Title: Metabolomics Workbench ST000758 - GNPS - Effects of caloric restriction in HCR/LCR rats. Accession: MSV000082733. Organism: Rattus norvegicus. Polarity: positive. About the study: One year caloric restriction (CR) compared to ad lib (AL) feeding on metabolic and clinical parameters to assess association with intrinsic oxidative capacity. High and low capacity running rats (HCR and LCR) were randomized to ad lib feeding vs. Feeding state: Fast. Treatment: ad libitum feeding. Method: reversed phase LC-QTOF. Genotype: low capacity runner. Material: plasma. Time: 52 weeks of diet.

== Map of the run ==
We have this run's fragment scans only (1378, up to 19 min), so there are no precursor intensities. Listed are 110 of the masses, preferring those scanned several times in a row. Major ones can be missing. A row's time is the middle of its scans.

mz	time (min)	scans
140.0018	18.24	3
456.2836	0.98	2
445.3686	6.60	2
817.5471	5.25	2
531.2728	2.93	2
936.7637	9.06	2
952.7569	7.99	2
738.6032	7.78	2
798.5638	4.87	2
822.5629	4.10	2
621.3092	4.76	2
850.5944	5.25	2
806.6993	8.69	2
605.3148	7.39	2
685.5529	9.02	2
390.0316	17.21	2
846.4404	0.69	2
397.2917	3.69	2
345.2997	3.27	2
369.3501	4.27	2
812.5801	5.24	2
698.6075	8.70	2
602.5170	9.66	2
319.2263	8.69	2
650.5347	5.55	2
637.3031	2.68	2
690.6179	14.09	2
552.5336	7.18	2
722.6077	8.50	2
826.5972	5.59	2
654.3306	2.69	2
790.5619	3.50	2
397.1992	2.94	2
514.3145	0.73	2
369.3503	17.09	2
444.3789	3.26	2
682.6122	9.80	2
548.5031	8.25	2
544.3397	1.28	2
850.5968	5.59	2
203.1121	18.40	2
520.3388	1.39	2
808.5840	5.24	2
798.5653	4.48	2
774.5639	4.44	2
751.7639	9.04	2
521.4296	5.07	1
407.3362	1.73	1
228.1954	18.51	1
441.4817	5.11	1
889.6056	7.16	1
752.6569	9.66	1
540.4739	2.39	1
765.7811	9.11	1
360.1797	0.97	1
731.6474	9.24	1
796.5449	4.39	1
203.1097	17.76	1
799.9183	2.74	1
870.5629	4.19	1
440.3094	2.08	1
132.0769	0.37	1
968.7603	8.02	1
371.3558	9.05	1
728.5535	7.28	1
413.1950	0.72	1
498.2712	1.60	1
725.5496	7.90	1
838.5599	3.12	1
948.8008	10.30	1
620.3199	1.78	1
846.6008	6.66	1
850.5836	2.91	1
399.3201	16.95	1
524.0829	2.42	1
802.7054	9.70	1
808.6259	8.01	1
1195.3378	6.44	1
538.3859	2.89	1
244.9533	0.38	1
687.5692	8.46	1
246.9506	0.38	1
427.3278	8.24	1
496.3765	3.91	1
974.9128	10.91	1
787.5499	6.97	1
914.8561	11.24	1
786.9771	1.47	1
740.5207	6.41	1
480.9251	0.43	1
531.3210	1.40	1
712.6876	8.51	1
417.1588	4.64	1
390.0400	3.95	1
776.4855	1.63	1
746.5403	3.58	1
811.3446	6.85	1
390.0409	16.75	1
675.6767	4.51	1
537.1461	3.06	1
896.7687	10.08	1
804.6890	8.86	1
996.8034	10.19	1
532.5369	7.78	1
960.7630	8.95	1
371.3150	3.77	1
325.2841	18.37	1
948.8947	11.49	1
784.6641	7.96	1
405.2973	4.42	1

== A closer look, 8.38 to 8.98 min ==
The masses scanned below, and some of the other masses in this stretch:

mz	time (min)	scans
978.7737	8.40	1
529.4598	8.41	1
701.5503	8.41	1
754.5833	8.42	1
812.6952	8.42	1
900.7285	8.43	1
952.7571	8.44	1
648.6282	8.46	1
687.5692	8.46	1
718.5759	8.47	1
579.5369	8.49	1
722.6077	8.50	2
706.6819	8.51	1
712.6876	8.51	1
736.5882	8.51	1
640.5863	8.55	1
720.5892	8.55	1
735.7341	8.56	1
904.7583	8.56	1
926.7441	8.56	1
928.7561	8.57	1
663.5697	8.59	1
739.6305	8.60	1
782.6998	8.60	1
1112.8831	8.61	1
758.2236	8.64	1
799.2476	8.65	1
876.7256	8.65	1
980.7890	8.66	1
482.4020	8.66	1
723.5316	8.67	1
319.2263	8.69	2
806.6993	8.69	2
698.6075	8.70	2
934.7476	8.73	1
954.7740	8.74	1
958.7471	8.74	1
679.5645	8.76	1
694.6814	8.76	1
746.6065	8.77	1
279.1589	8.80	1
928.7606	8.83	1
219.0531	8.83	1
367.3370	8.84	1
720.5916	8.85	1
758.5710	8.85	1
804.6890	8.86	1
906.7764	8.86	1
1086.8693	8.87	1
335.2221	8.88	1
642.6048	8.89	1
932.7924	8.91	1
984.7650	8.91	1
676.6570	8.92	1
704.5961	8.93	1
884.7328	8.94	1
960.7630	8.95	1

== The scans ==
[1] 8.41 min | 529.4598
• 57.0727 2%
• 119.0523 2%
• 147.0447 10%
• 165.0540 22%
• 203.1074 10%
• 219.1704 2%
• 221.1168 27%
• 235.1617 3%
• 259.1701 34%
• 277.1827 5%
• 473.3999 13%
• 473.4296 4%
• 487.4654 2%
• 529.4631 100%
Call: Tentatively CCCCCCCCCCCCCCCCCCOC(=O)C=Cc1cc(C(C)(C)C)c(O)c(C(C)(C)C)c1 or a related isomer (C35H60O3, [M+H]+).
Peak formulas, by exact mass: 529.4631: precursor | 473.3999: C31H53O3+ | 259.1701: C17H23O2+ | 221.1168: C13H17O3+ | 203.1074: C13H15O2+ | 165.0540: C9H9O3+ | 147.0447: C9H7O2+

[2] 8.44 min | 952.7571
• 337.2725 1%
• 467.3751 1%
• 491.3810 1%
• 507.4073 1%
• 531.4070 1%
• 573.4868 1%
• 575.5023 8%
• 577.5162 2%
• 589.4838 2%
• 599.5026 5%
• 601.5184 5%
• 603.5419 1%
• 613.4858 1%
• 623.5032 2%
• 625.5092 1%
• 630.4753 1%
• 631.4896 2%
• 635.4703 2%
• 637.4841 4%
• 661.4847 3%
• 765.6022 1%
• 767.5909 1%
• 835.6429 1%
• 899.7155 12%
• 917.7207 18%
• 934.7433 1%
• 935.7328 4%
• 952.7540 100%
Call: Ion formula probably C57H103NNaO8+. This ion alone may not settle the call.
Peak formulas, by exact mass: 952.7540: precursor | 935.7328: C57H100NaO8+ | 934.7433: C57H101NNaO7+ | 835.6429: C51H88NaO7+ | 765.6022: C47H82NaO6+ | 637.4841: C39H66NaO5+ | 631.4896: C37H68NaO6+ | 613.4858: C39H65O5+ | 577.5162: C35H70NaO4+ | 531.4070: C33H55O5+ | 507.4073: C31H55O5+ | 467.3751: C28H51O5+

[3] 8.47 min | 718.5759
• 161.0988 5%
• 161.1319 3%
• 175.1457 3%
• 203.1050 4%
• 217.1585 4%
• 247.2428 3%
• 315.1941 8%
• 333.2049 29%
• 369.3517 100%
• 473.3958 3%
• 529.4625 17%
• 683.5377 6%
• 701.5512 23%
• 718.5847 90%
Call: Mass differences fit NH3 to 701.5512. Tentative formulas, best first: C42H76N3O6+ 0.14.

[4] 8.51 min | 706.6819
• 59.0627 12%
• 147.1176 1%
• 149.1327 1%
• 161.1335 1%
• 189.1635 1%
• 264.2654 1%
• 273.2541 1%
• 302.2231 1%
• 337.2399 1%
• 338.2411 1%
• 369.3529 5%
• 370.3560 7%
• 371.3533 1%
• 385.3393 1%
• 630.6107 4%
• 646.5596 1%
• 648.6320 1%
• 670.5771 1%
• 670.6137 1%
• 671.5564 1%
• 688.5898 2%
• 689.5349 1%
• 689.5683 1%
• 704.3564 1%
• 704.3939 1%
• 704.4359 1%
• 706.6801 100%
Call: Low-mass fragments fit 149.1327 C11H17+, 147.1176 C11H15+.

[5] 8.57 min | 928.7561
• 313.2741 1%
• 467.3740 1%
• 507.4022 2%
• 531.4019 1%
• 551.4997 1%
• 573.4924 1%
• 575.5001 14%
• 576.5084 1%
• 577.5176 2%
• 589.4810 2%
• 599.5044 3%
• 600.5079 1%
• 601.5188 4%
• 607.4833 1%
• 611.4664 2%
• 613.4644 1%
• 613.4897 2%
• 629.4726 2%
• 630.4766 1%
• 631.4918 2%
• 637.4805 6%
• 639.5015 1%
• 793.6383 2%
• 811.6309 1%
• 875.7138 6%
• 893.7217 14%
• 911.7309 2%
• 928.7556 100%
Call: C57H102NO8+; most likely C57H98O8 as [M+NH4]+. No structure assigned.
Peak formulas, by exact mass: 928.7556: precursor | 911.7309: C57H99O8+ | 893.7217: C57H97O7+ | 875.7138: C57H95O6+ | 639.5015: C41H67O5+ | 631.4918: C39H67O6+ | 630.4766: C38H64NO6+ | 611.4664: C39H63O5+ | 601.5188: C39H69O4+ | 599.5044: C39H67O4+ | 589.4810: C37H65O5+ | 577.5176: C37H69O4+ | 573.4924: C37H65O4+ | 531.4019: C33H55O5+ | 467.3740: C28H51O5+ | 313.2741: C19H37O3+

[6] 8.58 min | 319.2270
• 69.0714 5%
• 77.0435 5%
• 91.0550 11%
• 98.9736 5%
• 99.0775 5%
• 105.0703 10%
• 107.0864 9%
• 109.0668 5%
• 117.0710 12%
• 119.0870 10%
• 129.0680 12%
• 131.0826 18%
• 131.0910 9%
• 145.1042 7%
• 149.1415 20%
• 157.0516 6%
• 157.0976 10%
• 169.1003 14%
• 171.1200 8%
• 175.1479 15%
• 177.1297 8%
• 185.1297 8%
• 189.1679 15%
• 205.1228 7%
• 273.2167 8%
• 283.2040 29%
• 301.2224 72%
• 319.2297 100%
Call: Composition C20H31O3+; not identified further. A better scan would help confirm this.

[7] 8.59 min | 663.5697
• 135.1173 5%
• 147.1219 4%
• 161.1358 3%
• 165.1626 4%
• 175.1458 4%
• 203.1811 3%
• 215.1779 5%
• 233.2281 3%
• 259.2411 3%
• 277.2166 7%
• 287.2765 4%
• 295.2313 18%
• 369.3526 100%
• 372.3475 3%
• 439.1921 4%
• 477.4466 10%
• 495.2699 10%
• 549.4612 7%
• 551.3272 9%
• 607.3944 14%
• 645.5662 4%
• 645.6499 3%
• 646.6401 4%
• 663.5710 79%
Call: Ion formula probably C45H75O3+. This ion alone may not settle the call.
Peak formulas, by exact mass: 663.5710: precursor | 477.4466: C35H57+ | 369.3526: C27H45+ | 277.2166: C18H29O2+ | 135.1173: C10H15+

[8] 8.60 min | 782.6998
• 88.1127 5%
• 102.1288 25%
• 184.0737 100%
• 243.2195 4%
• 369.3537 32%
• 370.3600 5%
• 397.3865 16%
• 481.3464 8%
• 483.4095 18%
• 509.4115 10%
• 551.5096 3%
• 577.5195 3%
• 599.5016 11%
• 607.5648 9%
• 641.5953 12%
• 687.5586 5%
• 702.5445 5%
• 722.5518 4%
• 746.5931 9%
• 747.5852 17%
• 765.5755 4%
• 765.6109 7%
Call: Low-mass fragments fit 102.1288 C6H16N+, 88.1127 C5H14N+.

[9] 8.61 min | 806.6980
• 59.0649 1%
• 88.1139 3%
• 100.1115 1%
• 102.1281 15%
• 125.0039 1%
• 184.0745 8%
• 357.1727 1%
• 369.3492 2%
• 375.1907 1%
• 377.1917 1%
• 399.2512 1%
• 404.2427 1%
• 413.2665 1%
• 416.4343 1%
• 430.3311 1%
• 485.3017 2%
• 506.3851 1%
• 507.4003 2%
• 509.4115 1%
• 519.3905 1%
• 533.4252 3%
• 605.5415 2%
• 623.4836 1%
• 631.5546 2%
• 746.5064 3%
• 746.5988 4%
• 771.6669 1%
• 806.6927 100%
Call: Low-mass fragments fit 102.1281 C6H16N+, 100.1115 C6H14N+.

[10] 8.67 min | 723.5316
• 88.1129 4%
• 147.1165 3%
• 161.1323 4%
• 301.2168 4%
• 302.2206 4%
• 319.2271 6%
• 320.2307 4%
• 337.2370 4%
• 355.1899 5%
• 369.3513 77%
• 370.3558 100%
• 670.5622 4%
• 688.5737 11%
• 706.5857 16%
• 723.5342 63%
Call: Ion formula probably C47H72NaO4+. This ion alone may not settle the call.
Peak formulas, by exact mass: 723.5342: precursor | 319.2271: C20H31O3+

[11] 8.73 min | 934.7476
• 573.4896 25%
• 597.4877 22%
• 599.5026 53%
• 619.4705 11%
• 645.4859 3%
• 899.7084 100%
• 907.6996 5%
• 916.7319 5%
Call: Ion formula probably C57H101NNaO7+. This ion alone may not settle the call.
Peak formulas, by exact mass: 619.4705: C39H64NaO4+

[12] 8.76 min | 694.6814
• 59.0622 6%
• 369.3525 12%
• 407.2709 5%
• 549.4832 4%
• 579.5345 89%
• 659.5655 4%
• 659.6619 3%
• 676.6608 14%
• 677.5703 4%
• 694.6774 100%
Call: Likely inorganic or metal-containing ion. A better scan would help confirm this.

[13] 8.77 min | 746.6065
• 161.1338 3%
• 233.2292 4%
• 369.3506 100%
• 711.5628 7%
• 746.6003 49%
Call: Likely the lipid CE 22:6;O2 (C49H76O4, [M+NH4]+).
Peak formulas, by exact mass: 369.3506: C27H45+

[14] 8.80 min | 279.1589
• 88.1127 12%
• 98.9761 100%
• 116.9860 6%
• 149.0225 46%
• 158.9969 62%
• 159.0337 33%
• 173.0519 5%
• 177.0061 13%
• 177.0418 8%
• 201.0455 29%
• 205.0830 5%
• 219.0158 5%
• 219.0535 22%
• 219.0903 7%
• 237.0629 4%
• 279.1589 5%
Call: Likely calcium adduct ion: CaC10H27N2O4+.

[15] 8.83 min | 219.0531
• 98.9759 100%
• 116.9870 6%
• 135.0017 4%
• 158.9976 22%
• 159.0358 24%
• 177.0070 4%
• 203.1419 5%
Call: Likely metal adduct ion.

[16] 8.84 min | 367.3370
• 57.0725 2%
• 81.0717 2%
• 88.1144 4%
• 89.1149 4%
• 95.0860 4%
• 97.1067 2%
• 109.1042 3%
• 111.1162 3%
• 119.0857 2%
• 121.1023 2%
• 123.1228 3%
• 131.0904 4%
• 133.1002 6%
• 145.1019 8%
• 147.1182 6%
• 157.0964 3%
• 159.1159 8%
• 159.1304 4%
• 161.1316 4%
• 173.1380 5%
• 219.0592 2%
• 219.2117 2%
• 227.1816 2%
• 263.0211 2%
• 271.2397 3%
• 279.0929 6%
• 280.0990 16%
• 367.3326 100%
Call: Low-mass fragments fit 145.1019 C11H13+, 121.1023 C9H13+, 119.0857 C9H11+, 111.1162 C8H15+, 95.0860 C7H11+.

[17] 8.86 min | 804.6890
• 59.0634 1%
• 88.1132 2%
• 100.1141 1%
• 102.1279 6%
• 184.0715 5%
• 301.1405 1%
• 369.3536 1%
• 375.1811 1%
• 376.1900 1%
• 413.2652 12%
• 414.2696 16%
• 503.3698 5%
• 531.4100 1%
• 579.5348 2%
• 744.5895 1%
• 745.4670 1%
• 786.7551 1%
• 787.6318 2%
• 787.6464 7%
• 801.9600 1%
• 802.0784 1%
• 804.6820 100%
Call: Low-mass fragments fit 102.1279 C6H16N+, 88.1132 C5H14N+.

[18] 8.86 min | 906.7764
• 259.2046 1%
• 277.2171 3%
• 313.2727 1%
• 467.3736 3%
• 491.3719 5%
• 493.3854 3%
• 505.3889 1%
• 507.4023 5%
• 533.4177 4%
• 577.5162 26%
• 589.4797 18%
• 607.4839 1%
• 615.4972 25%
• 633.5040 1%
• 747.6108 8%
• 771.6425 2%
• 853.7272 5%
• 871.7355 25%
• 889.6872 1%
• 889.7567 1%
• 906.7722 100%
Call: Composition C55H104NO8+; not identified further.

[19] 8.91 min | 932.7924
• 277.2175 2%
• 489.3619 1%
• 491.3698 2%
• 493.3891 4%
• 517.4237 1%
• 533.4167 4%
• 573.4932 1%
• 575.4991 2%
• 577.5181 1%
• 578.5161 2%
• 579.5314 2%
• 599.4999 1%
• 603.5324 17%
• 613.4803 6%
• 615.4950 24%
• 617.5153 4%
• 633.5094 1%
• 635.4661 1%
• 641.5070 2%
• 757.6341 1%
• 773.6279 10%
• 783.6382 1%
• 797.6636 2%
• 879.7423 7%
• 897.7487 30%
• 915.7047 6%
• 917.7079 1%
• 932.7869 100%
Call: Composition C57H106NO8+; not identified further.

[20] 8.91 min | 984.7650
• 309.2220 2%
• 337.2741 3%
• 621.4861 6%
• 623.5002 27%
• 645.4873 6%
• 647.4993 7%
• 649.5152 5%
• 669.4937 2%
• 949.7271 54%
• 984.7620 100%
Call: Ion formula probably C63H102NO7+.
Peak formulas, by exact mass: 984.7620: precursor | 949.7271: C63H97O6+ | 645.4873: C43H65O4+ | 621.4861: C41H65O4+ | 337.2741: C21H37O3+ | 309.2220: C22H29O+

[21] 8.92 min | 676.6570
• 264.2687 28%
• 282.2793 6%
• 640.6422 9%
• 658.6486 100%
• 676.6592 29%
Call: A weak lead: Cer 44:2;O2, C44H85NO3, [M+H]+.
Peak formulas, by exact mass: 676.6592: precursor | 658.6486: C44H84NO2+ | 640.6422: C44H82NO+ | 282.2793: C18H36NO+ | 264.2687: C18H34N+

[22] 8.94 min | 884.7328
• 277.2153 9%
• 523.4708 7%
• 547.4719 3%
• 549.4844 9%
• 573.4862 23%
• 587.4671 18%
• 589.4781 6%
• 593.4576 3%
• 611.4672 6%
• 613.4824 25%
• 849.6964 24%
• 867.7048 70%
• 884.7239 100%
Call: Mass differences fit NH3 to 867.7048, H2O + NH3 to 849.6964.

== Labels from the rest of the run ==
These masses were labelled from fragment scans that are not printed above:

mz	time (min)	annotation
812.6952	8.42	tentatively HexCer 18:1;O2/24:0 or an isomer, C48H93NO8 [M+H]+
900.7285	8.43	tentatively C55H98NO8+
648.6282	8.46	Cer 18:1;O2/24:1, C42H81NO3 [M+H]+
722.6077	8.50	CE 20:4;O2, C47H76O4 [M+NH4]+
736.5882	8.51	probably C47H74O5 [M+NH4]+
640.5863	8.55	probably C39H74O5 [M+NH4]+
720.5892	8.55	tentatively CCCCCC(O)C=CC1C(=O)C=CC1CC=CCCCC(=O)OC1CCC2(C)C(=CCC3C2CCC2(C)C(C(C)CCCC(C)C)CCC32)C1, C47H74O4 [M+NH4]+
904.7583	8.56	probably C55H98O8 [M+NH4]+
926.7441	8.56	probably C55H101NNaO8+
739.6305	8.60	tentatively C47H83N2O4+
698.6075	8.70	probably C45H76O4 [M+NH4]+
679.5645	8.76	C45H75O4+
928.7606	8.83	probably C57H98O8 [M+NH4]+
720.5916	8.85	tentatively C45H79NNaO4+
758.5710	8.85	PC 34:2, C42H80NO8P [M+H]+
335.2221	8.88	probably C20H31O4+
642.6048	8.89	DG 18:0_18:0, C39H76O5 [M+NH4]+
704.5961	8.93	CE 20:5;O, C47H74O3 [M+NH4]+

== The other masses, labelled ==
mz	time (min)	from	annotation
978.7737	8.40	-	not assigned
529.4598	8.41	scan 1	tentatively CCCCCCCCCCCCCCCCCCOC(=O)C=Cc1cc(C(C)(C)C)c(O)c(C(C)(C)C)c1 or an isomer, C35H60O3 [M+H]+, usually a lab contaminant
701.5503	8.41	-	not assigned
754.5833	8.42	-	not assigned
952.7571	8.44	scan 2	tentatively C57H103NNaO8+
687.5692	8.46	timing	probably [M+H-H2O]+ of the molecule that gives 722.6077 (CE 20:4;O2)
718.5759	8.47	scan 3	not assigned
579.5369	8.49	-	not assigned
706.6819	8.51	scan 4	not assigned
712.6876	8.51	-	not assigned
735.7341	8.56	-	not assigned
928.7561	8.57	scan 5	probably C57H98O8 [M+NH4]+
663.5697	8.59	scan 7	tentatively C45H75O3+
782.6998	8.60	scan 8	not assigned
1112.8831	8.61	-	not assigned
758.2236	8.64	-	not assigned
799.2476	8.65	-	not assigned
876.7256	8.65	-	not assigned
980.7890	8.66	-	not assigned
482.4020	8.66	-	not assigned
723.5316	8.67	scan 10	tentatively C47H72NaO4+
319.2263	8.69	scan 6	probably C20H31O3+
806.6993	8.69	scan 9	not assigned
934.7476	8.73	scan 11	tentatively C57H101NNaO7+
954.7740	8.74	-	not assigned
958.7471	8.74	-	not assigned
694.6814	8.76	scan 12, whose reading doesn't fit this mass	not assigned
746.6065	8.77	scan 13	likely CE 22:6;O2, C49H76O4 [M+NH4]+
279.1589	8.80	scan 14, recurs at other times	probably a calcium adduct ion (perhaps background, or a peak's tail)
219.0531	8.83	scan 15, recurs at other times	probably a metal adduct ion (perhaps background, or a peak's tail)
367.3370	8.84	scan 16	not assigned
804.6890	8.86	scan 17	not assigned
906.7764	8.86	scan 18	probably C55H104NO8+
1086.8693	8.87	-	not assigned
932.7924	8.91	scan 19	probably C57H106NO8+
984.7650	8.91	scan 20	tentatively C63H102NO7+
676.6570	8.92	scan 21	tentatively Cer 44:2;O2, C44H85NO3 [M+H]+
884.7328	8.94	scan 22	not assigned
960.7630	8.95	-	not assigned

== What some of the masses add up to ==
- At 8.50 min, 2 masses probably come from one molecule, CE 20:4;O2 (C47H76O4): 722.6077 [M+NH4]+ and 687.5692 [M+H-H2O]+.